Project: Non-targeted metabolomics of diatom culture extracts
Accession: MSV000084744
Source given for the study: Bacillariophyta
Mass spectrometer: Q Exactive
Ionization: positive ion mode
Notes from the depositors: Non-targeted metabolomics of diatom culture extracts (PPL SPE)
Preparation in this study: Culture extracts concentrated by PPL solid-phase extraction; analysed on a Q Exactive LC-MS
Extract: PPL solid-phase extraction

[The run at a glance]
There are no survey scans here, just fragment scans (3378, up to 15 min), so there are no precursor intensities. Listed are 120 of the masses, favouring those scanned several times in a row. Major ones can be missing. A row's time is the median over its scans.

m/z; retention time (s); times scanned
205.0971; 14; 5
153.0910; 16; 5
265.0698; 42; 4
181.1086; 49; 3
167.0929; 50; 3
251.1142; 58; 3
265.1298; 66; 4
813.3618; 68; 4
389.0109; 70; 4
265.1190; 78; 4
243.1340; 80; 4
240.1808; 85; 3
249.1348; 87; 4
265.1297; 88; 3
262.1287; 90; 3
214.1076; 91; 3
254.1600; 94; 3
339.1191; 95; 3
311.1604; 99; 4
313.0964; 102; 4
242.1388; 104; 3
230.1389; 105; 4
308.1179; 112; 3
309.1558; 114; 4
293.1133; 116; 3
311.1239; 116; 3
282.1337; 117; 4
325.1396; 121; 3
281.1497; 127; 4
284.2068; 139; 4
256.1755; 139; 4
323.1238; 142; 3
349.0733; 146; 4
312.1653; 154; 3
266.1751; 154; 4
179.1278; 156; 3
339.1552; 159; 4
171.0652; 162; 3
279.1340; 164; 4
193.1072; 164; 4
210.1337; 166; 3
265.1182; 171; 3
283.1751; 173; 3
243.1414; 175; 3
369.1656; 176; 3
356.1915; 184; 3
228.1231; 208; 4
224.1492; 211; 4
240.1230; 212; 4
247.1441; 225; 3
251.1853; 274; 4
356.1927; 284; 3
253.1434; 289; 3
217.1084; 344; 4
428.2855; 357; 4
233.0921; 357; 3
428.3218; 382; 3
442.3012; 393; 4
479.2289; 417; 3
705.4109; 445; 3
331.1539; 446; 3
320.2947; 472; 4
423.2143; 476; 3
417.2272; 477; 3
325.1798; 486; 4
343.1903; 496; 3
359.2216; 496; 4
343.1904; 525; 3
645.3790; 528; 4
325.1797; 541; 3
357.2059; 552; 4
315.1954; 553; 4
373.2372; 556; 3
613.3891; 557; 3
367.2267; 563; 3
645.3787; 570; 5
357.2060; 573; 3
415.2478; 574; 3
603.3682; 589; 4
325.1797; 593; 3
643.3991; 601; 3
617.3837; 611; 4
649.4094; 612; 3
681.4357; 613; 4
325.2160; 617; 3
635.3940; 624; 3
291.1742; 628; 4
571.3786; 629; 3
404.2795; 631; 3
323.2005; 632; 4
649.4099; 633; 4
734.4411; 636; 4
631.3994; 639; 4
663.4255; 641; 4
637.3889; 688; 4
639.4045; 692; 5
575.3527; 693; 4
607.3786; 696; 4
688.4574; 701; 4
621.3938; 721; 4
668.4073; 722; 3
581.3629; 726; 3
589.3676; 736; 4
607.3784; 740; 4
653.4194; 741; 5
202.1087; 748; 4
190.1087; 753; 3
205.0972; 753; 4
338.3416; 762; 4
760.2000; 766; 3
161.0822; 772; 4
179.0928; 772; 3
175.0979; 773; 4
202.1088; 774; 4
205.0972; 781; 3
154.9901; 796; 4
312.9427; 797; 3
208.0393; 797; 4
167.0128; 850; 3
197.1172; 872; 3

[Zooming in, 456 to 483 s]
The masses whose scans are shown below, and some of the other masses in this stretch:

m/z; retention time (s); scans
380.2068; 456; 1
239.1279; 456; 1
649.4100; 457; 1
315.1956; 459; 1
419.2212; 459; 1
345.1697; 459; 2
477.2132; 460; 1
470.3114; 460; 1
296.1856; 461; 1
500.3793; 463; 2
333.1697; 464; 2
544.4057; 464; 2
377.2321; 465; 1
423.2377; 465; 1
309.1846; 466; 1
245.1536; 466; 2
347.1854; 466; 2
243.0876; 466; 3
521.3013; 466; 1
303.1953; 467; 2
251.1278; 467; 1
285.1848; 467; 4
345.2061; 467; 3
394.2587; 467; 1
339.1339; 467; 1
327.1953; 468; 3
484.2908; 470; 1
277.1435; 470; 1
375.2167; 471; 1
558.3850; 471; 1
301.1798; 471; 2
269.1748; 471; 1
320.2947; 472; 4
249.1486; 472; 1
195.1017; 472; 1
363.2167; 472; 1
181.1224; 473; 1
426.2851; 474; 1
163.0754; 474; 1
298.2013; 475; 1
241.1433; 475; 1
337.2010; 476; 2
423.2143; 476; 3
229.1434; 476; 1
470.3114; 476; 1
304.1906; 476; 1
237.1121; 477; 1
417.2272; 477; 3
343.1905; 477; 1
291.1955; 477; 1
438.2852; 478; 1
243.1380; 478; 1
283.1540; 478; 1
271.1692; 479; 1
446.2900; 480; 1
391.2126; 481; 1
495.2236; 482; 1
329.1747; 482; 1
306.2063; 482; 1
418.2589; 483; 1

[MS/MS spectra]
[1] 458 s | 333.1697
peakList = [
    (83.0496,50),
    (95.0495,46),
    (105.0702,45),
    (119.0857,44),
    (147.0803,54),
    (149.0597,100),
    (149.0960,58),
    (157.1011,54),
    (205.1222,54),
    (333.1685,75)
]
Ion formula C19H25O5+; adduct and structure open. Confidence 1.00.
Peak assignments: 83.0496: C5H7O+; 95.0495: C6H7O+; 105.0702: C8H9+; 119.0857: C9H11+; 147.0803: C10H11O+; 149.0597: C9H9O2+; 157.1011: C12H13+; 205.1222: C13H17O2+; 333.1685: C19H25O5+ (precursor)

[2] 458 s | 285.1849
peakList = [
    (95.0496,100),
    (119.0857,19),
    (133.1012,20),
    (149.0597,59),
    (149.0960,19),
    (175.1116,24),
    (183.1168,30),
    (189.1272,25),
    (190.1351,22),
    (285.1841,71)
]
Ion formula C19H25O2+; adduct and structure open. Confidence 1.00.
Peak assignments: 95.0496: C6H7O+; 119.0857: C9H11+; 149.0597: C9H9O2+; 175.1116: C12H15O+; 183.1168: C14H15+; 189.1272: C13H17O+; 190.1351: C13H18O+•; 285.1841: C19H25O2+ (precursor)

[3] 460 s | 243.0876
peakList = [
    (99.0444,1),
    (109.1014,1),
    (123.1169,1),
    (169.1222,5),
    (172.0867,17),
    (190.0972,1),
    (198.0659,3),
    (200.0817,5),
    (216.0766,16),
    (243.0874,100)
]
[M+H]+ of lumichrome (C12H10N4O2); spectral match. Cc1cc2nc3nc(O)nc(O)c3nc2cc1C.
Peak assignments: 172.0867: C10H10N3+; 198.0659: C11H8N3O+; 200.0817: C11H10N3O+; 216.0766: C11H10N3O2+; 243.0874: C12H11N4O2+ (precursor)

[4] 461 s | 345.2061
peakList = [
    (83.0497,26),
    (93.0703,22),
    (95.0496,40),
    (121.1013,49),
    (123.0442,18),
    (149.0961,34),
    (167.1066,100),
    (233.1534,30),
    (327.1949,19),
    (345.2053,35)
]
Ion formula C21H29O4+; adduct and structure open. Confidence 1.00.
Peak assignments: 83.0497: C5H7O+; 93.0703: C7H9+; 95.0496: C6H7O+; 123.0442: C7H7O2+; 167.1066: C10H15O2+; 233.1534: C15H21O2+; 327.1949: C21H27O3+; 345.2053: C21H29O4+ (precursor)

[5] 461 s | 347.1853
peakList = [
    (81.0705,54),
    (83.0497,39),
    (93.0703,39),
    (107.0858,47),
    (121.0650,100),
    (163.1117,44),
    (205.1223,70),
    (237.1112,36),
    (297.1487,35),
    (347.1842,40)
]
Ion formula C20H27O5+; adduct and structure open. Confidence 1.00.
Peak assignments: 81.0705: C6H9+; 83.0497: C5H7O+; 93.0703: C7H9+; 107.0858: C8H11+; 121.0650: C8H9O+; 163.1117: C11H15O+; 205.1223: C13H17O2+; 297.1487: C19H21O3+; 347.1842: C20H27O5+ (precursor)

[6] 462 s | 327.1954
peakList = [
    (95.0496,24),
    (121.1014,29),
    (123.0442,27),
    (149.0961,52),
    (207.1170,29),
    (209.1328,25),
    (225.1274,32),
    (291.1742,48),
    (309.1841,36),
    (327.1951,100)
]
Ion formula C21H27O3+; adduct and structure open. Confidence 1.00.
Peak assignments: 95.0496: C6H7O+; 123.0442: C7H7O2+; 207.1170: C16H15+; 209.1328: C16H17+; 225.1274: C16H17O+; 291.1742: C21H23O+; 327.1951: C21H27O3+ (precursor)

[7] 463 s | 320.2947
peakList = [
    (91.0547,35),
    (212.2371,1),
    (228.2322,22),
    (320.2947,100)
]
Ion formula C21H38NO+; adduct and structure open. Confidence 1.00.
Candidates for C21H38NO [M]+, with the chance of each: 0.18 benzyl-(2-hydroxydodecyl)-dimethylazanium, CCCCCCCCCCC(O)C[N+](C)(C)Cc1ccccc1; 0.12 benzyl-(12-hydroxydodecyl)-dimethylazanium, C[N+](C)(CCCCCCCCCCCCO)Cc1ccccc1; 0.05 benzyl-(11-hydroxydodecyl)-dimethylazanium, CC(O)CCCCCCCCCC[N+](C)(C)Cc1ccccc1; 0.65 something else
Peak assignments: 91.0547: C7H7+; 228.2322: C14H30NO+; 320.2947: C21H38NO+ (precursor)

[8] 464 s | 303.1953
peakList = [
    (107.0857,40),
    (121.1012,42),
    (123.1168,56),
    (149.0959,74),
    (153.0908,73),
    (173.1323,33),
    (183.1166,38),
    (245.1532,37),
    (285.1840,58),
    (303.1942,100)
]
Ion formula C19H27O3+; adduct and structure open. Confidence 1.00.
Peak assignments: 107.0857: C8H11+; 123.1168: C9H15+; 153.0908: C9H13O2+; 173.1323: C13H17+; 183.1166: C14H15+; 245.1532: C16H21O2+; 303.1942: C19H27O3+ (precursor)

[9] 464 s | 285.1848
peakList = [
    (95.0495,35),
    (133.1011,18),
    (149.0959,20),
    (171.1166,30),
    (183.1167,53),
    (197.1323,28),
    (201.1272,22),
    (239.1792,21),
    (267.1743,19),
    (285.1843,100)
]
Ion formula C19H25O2+; adduct and structure open. Confidence 1.00.
Peak assignments: 95.0495: C6H7O+; 171.1166: C13H15+; 183.1167: C14H15+; 197.1323: C15H17+; 201.1272: C14H17O+; 239.1792: C18H23+; 267.1743: C19H23O+; 285.1843: C19H25O2+ (precursor)

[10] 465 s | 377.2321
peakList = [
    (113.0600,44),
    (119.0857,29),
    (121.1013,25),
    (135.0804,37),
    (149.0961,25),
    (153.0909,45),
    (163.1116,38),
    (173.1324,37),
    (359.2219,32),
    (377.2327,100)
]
Ion formula C22H33O5+; adduct and structure open. Confidence 1.00.
Peak assignments: 113.0600: C6H9O2+; 119.0857: C9H11+; 153.0909: C9H13O2+; 163.1116: C11H15O+; 173.1324: C13H17+; 359.2219: C22H31O4+; 377.2327: C22H33O5+ (precursor)

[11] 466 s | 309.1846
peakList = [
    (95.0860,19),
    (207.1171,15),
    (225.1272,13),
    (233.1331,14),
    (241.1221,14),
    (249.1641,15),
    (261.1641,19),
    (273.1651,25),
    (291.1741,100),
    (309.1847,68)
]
Ion formula C21H25O2+; adduct and structure open. Confidence 0.99.
Peak assignments: 95.0860: C7H11+; 207.1171: C16H15+; 225.1272: C16H17O+; 233.1331: C18H17+; 241.1221: C16H17O2+; 249.1641: C19H21+; 261.1641: C20H21+; 291.1741: C21H23O+; 309.1847: C21H25O2+ (precursor)

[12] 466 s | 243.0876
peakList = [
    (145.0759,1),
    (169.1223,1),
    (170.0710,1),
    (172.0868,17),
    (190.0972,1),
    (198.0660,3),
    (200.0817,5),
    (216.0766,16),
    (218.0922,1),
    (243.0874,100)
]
Level 2: lumichrome | C12H10N4O2 | [M+H]+ | Cc1cc2nc3nc(O)nc(O)c3nc2cc1C.
Peak assignments: 172.0868: C10H10N3+; 198.0660: C11H8N3O+; 200.0817: C11H10N3O+; 216.0766: C11H10N3O2+; 243.0874: C12H11N4O2+ (precursor)

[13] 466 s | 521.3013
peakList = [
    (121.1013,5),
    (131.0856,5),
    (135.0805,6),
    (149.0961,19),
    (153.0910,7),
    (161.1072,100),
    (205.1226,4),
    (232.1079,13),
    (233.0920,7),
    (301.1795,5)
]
Formula candidates: C31H41N2O5+, score 0.79. Top candidate: [M+H]+ of C31H40N2O5. If C31H41N2O5+: peaks explained: 301.1795 C19H25O3+, 233.0920 C12H13N2O3+, 205.1226 C13H17O2+, 161.1072 C10H13N2+, 153.0910 C9H13O2+, 131.0856 C10H11+.

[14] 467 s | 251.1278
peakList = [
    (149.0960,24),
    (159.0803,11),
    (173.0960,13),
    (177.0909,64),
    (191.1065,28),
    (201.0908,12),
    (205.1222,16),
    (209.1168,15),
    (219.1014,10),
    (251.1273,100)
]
Ion formula C14H19O4+; adduct and structure open. Confidence 1.00.
Peak assignments: 159.0803: C11H11O+; 173.0960: C12H13O+; 177.0909: C11H13O2+; 191.1065: C12H15O2+; 201.0908: C13H13O2+; 205.1222: C13H17O2+; 209.1168: C12H17O3+; 219.1014: C13H15O3+; 251.1273: C14H19O4+ (precursor)

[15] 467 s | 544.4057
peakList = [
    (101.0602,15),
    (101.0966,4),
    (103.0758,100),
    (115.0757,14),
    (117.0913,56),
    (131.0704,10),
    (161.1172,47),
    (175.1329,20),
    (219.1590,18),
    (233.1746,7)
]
C26H58NO10+; most likely C26H54O10 as [M+NH4]+. No structure assigned. Confidence 0.98.
Candidates for C26H54O10 [M+NH4]+, with the chance of each: 0.15 CC(O)COC(C)COC(C)COC(C)COC(C)COC(C)COC(C)COC(C)COCCO (in silico); 0.05 CCOCC(O)COC(C)COC(C)COC(C)COC(C)COC(C)COC(C)COC(C)CO; 0.05 CC(CO)OCC(C)OCC(C)OCC(C)OCC(C)OCC(C)OCC(C)OCC(C)OCCO (in silico); 0.75 something else
Peak assignments: 101.0602: C5H9O2+; 101.0966: C6H13O+; 103.0758: C5H11O2+; 115.0757: C6H11O2+; 117.0913: C6H13O2+; 131.0704: C6H11O3+; 161.1172: C8H17O3+; 175.1329: C9H19O3+; 219.1590: C11H23O4+; 233.1746: C12H25O4+

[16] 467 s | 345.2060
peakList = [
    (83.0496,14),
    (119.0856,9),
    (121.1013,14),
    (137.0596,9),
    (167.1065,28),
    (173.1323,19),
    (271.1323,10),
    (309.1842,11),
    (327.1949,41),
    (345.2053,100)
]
Ion formula C21H29O4+; adduct and structure open. Confidence 1.00.
Peak assignments: 83.0496: C5H7O+; 119.0856: C9H11+; 137.0596: C8H9O2+; 167.1065: C10H15O2+; 173.1323: C13H17+; 271.1323: C17H19O3+; 309.1842: C21H25O2+; 327.1949: C21H27O3+; 345.2053: C21H29O4+ (precursor)

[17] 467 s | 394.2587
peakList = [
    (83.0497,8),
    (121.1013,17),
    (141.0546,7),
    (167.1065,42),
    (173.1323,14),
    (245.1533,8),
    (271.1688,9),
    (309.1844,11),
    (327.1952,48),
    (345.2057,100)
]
C22H36NO5+; most likely C22H32O5 as [M+NH4]+. No structure assigned. Confidence 0.98.
Peak assignments: 83.0497: C5H7O+; 141.0546: C7H9O3+; 167.1065: C10H15O2+; 173.1323: C13H17+; 245.1533: C16H21O2+; 309.1844: C21H25O2+; 327.1952: C21H27O3+; 345.2057: C21H29O4+

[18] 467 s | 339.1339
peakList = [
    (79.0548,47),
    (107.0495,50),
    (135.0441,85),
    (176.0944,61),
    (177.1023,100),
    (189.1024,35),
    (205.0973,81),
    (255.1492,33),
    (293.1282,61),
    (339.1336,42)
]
C19H19N2O4+; most likely C19H18N2O4 as [M+H]+. No structure assigned. Confidence 0.86.
Peak assignments: 79.0548: C6H7+; 107.0495: C7H7O+; 135.0441: C8H7O2+; 176.0944: C10H12N2O+•; 177.1023: C10H13N2O+; 189.1024: C11H13N2O+; 205.0973: C11H13N2O2+; 255.1492: C16H19N2O+; 293.1282: C18H17N2O2+; 339.1336: C19H19N2O4+ (precursor)

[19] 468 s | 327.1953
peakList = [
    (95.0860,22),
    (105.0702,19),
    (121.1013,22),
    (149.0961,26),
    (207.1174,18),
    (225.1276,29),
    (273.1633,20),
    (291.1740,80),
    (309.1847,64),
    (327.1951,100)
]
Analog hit: Corticosterone | CC12CCC(=O)C=C1CCC1C2C(O)CC2(C)C(C(=O)CO)CCC12 | [M+H-H2O]+ | delta -2.0157 | -H2. 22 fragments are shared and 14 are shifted. That gives C21H27O3+. The link is tentative.
Peak assignments: 95.0860: C7H11+; 105.0702: C8H9+; 207.1174: C16H15+; 225.1276: C16H17O+; 273.1633: C21H21+; 291.1740: C21H23O+; 309.1847: C21H25O2+; 327.1951: C21H27O3+ (precursor)

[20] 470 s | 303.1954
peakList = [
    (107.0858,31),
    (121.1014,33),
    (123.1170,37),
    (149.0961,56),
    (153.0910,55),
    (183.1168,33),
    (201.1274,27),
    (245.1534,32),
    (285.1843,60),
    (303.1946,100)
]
Ion formula C19H27O3+; adduct and structure open. Confidence 1.00.
Peak assignments: 107.0858: C8H11+; 123.1170: C9H15+; 153.0910: C9H13O2+; 183.1168: C14H15+; 201.1274: C14H17O+; 245.1534: C16H21O2+; 285.1843: C19H25O2+; 303.1946: C19H27O3+ (precursor)

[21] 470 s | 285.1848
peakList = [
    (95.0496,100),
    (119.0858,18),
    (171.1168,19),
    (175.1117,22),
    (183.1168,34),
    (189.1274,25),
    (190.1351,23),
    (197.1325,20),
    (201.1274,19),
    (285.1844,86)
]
Ion formula C19H25O2+; adduct and structure open. Confidence 1.00.
Peak assignments: 95.0496: C6H7O+; 119.0858: C9H11+; 171.1168: C13H15+; 175.1117: C12H15O+; 183.1168: C14H15+; 189.1274: C13H17O+; 190.1351: C13H18O+•; 197.1325: C15H17+; 201.1274: C14H17O+; 285.1844: C19H25O2+ (precursor)

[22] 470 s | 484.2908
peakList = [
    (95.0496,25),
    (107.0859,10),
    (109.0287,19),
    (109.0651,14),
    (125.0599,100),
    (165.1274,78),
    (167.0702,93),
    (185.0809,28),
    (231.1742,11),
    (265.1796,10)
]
C25H42NO8+; most likely C25H38O8 as [M+NH4]+. No structure assigned. Confidence 0.97.
Peak assignments: 95.0496: C6H7O+; 107.0859: C8H11+; 109.0287: C6H5O2+; 109.0651: C7H9O+; 125.0599: C7H9O2+; 165.1274: C11H17O+; 167.0702: C9H11O3+; 185.0809: C9H13O4+; 231.1742: C16H23O+; 265.1796: C16H25O3+

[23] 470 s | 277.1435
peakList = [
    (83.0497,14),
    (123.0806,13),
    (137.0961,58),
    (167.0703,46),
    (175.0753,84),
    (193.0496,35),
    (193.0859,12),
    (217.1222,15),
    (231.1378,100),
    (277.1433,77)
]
Ion formula C16H21O4+; adduct and structure open. Confidence 1.00.
Peak assignments: 83.0497: C5H7O+; 137.0961: C9H13O+; 167.0703: C9H11O3+; 175.0753: C11H11O2+; 193.0496: C10H9O4+; 193.0859: C11H13O3+; 217.1222: C14H17O2+; 231.1378: C15H19O2+; 277.1433: C16H21O4+ (precursor)

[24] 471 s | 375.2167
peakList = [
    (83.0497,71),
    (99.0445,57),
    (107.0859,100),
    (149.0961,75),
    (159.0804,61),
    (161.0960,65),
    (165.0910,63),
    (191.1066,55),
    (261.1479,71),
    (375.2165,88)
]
Ion formula C22H31O5+; adduct and structure open. Confidence 1.00.
Peak assignments: 83.0497: C5H7O+; 99.0445: C5H7O2+; 107.0859: C8H11+; 159.0804: C11H11O+; 161.0960: C11H13O+; 165.0910: C10H13O2+; 191.1066: C12H15O2+; 261.1479: C16H21O3+; 375.2165: C22H31O5+ (precursor)

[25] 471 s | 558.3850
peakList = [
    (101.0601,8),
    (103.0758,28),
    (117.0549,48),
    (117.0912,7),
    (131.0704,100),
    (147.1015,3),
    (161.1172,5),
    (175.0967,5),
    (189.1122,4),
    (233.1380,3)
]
C26H56NO11+; most likely C26H52O11 as [M+NH4]+. No structure assigned. Confidence 0.96.
Peak assignments: 101.0601: C5H9O2+; 103.0758: C5H11O2+; 117.0549: C5H9O3+; 117.0912: C6H13O2+; 131.0704: C6H11O3+; 161.1172: C8H17O3+; 175.0967: C8H15O4+

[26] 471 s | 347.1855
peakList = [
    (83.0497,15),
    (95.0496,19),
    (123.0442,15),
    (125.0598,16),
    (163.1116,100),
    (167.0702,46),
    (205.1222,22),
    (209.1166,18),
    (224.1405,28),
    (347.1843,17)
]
Ion formula C20H27O5+; adduct and structure open. Confidence 1.00.
Peak assignments: 83.0497: C5H7O+; 95.0496: C6H7O+; 123.0442: C7H7O2+; 125.0598: C7H9O2+; 163.1116: C11H15O+; 167.0702: C9H11O3+; 205.1222: C13H17O2+; 209.1166: C12H17O3+; 224.1405: C13H20O3+•; 347.1843: C20H27O5+ (precursor)

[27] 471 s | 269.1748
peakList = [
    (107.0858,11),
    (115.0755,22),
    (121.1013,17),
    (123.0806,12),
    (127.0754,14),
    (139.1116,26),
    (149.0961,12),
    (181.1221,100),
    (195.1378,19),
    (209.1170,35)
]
Ion formula C15H25O4+; adduct and structure open. Confidence 1.00.
Peak assignments: 107.0858: C8H11+; 115.0755: C6H11O2+; 127.0754: C7H11O2+; 139.1116: C9H15O+; 181.1221: C11H17O2+; 195.1378: C12H19O2+; 209.1170: C12H17O3+

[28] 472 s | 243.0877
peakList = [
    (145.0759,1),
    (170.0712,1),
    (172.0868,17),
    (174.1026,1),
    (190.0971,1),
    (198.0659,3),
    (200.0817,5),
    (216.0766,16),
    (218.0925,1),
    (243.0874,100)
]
C12H10N4O2, seen as [M+H]+. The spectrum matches lumichrome, c1(C)cc2nc3nc(O)nc(O)c3nc2cc1C (MSI level 2). Class: Pteridines and derivatives.
Peak assignments: 172.0868: C10H10N3+; 198.0659: C11H8N3O+; 200.0817: C11H10N3O+; 216.0766: C11H10N3O2+; 243.0874: C12H11N4O2+ (precursor)

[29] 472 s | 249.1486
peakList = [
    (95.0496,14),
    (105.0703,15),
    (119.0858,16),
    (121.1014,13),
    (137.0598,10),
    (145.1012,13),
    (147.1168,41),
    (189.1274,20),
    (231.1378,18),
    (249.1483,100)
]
Ion formula C15H21O3+; adduct and structure open. Confidence 1.00.
Peak assignments: 95.0496: C6H7O+; 105.0703: C8H9+; 119.0858: C9H11+; 137.0598: C8H9O2+; 147.1168: C11H15+; 189.1274: C13H17O+; 231.1378: C15H19O2+; 249.1483: C15H21O3+ (precursor)

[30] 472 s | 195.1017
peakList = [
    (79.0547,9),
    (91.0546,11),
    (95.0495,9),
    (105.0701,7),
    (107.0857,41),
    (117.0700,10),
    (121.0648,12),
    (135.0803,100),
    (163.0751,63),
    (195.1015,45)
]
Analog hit: Vanylglycol | COc1cc(C(O)CO)ccc1O | [M+H-H2O]+ | delta +28.0313 | +C2H4. (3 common, 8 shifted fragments) Ion formula C11H15O3+. The formula is firmer than the structure.
Peak assignments: 79.0547: C6H7+; 91.0546: C7H7+; 95.0495: C6H7O+; 105.0701: C8H9+; 107.0857: C8H11+; 117.0700: C9H9+; 121.0648: C8H9O+; 163.0751: C10H11O2+; 195.1015: C11H15O3+ (precursor)

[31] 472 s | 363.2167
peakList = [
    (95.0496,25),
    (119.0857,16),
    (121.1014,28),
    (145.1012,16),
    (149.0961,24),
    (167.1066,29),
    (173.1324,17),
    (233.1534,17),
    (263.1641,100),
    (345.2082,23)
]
C21H31O5+; most likely C21H30O5 as [M+H]+. No structure assigned. Confidence 0.86.
Peak assignments: 95.0496: C6H7O+; 119.0857: C9H11+; 167.1066: C10H15O2+; 173.1324: C13H17+; 233.1534: C15H21O2+; 263.1641: C16H23O3+

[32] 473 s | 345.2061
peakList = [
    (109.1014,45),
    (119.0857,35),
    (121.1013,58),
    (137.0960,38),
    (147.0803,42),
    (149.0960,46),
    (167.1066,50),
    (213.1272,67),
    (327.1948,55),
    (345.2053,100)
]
Ion formula C21H29O4+; adduct and structure open. Confidence 1.00.
Peak assignments: 109.1014: C8H13+; 119.0857: C9H11+; 137.0960: C9H13O+; 147.0803: C10H11O+; 167.1066: C10H15O2+; 213.1272: C15H17O+; 327.1948: C21H27O3+; 345.2053: C21H29O4+ (precursor)

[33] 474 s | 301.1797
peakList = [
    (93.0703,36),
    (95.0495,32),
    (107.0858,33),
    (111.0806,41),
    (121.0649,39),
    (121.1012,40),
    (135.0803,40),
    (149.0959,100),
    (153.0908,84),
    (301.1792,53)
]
Ion formula C19H25O3+; adduct and structure open. Confidence 1.00.
Peak assignments: 93.0703: C7H9+; 95.0495: C6H7O+; 107.0858: C8H11+; 111.0806: C7H11O+; 121.0649: C8H9O+; 153.0908: C9H13O2+; 301.1792: C19H25O3+ (precursor)

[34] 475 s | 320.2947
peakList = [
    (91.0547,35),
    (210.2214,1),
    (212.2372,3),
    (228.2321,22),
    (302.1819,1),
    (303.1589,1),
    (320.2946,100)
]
Ion formula C21H38NO+; adduct and structure open. Confidence 1.00. Class: Benzene and substituted derivatives.
Candidates for C21H38NO [M]+, with the chance of each: 0.18 benzyl-(2-hydroxydodecyl)-dimethylazanium, CCCCCCCCCCC(O)C[N+](C)(C)Cc1ccccc1; 0.12 benzyl-(12-hydroxydodecyl)-dimethylazanium, C[N+](C)(CCCCCCCCCCCCO)Cc1ccccc1; 0.05 benzyl-(11-hydroxydodecyl)-dimethylazanium, CC(O)CCCCCCCCCC[N+](C)(C)Cc1ccccc1; 0.65 something else
Peak assignments: 91.0547: C7H7+; 212.2372: C14H30N+; 228.2321: C14H30NO+; 320.2946: C21H38NO+ (precursor)

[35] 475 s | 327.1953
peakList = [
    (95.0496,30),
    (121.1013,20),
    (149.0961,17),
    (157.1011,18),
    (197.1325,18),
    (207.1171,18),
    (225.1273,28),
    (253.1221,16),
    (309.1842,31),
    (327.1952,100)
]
Ion formula C21H27O3+; adduct and structure open. Confidence 1.00.
Peak assignments: 95.0496: C6H7O+; 157.1011: C12H13+; 197.1325: C15H17+; 207.1171: C16H15+; 225.1273: C16H17O+; 253.1221: C17H17O2+; 309.1842: C21H25O2+; 327.1952: C21H27O3+ (precursor)

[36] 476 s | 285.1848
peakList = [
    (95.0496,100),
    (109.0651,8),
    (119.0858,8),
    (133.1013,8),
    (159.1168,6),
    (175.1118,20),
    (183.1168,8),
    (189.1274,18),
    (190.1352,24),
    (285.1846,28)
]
Ion formula C19H25O2+; adduct and structure open. Confidence 1.00.
Peak assignments: 95.0496: C6H7O+; 109.0651: C7H9O+; 119.0858: C9H11+; 159.1168: C12H15+; 175.1118: C12H15O+; 183.1168: C14H15+; 189.1274: C13H17O+; 190.1352: C13H18O+•; 285.1846: C19H25O2+ (precursor)

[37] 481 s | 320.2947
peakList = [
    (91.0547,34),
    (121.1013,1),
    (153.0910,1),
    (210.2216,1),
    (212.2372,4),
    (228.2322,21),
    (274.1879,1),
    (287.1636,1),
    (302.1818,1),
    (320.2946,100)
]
Ion formula C21H38NO+; adduct and structure open. Confidence 1.00. Class: Benzene and substituted derivatives.
Candidates for C21H38NO [M]+, with the chance of each: 0.18 benzyl-(2-hydroxydodecyl)-dimethylazanium, CCCCCCCCCCC(O)C[N+](C)(C)Cc1ccccc1; 0.12 benzyl-(12-hydroxydodecyl)-dimethylazanium, C[N+](C)(CCCCCCCCCCCCO)Cc1ccccc1; 0.05 benzyl-(11-hydroxydodecyl)-dimethylazanium, CC(O)CCCCCCCCCC[N+](C)(C)Cc1ccccc1; 0.65 something else
Peak assignments: 91.0547: C7H7+; 210.2216: C14H28N+; 212.2372: C14H30N+; 228.2322: C14H30NO+; 320.2946: C21H38NO+ (precursor)

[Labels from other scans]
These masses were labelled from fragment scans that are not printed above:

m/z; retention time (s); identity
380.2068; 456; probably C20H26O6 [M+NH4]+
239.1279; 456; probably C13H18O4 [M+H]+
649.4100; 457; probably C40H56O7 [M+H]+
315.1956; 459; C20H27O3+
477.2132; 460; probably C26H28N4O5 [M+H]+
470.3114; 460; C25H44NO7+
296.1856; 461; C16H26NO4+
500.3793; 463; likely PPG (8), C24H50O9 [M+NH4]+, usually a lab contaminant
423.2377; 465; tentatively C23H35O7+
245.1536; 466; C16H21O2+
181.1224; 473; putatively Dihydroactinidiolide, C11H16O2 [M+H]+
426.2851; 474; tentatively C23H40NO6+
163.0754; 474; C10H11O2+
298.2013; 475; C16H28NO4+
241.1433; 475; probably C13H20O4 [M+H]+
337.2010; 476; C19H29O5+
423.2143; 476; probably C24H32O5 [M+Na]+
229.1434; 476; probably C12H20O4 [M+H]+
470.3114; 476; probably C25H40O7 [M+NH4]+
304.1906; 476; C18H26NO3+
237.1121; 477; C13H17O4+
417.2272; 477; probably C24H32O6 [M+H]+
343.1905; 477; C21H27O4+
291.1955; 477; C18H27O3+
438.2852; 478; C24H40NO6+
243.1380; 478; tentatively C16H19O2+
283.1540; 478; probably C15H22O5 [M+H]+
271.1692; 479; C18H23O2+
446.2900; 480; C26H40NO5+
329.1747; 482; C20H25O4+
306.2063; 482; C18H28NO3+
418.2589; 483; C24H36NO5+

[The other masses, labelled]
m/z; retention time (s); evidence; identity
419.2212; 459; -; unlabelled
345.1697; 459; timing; probably [M+H-H2O]+ of the molecule that gives 380.2068 (C20H26O6)
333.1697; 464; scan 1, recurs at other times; C19H25O5+ (perhaps background, or a peak's tail)
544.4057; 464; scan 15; probably C26H54O10 [M+NH4]+
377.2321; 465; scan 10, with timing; probably [M+H]+ of the molecule that gives 394.2587 (C22H32O5)
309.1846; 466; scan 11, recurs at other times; C21H25O2+ (perhaps background, or a peak's tail)
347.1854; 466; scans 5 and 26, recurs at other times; C20H27O5+ (perhaps background, or a peak's tail)
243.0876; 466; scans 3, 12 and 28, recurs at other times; putatively lumichrome, C12H10N4O2 [M+H]+ (perhaps background, or a peak's tail)
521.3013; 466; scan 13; unlabelled
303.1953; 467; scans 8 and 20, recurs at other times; C19H27O3+ (perhaps background, or a peak's tail)
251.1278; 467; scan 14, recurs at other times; C14H19O4+ (perhaps background, or a peak's tail)
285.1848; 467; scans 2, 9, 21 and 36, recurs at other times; C19H25O2+ (perhaps background, or a peak's tail)
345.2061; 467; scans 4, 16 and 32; C21H29O4+
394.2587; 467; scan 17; probably C22H32O5 [M+NH4]+
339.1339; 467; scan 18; probably C19H18N2O4 [M+H]+
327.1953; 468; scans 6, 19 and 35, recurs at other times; C21H27O3+ (perhaps background, or a peak's tail)
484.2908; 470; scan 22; probably C25H38O8 [M+NH4]+
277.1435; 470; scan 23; C16H21O4+
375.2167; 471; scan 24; C22H31O5+
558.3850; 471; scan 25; probably C26H52O11 [M+NH4]+
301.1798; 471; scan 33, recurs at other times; C19H25O3+ (perhaps background, or a peak's tail)
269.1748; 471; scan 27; C15H25O4+
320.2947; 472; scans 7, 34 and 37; C21H38NO+
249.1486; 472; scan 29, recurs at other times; C15H21O3+ (perhaps background, or a peak's tail)
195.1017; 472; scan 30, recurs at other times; C11H15O3+ (perhaps background, or a peak's tail)
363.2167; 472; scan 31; probably C21H30O5 [M+H]+
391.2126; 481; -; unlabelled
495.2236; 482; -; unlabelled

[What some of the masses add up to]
- At 456 s, 2 masses probably come from one molecule, C20H26O6: 380.2068 [M+NH4]+ and 345.1697 [M+H-H2O]+.
- At 467 s, 2 masses probably come from one molecule, C22H32O5: 394.2587 [M+NH4]+ and 377.2321 [M+H]+.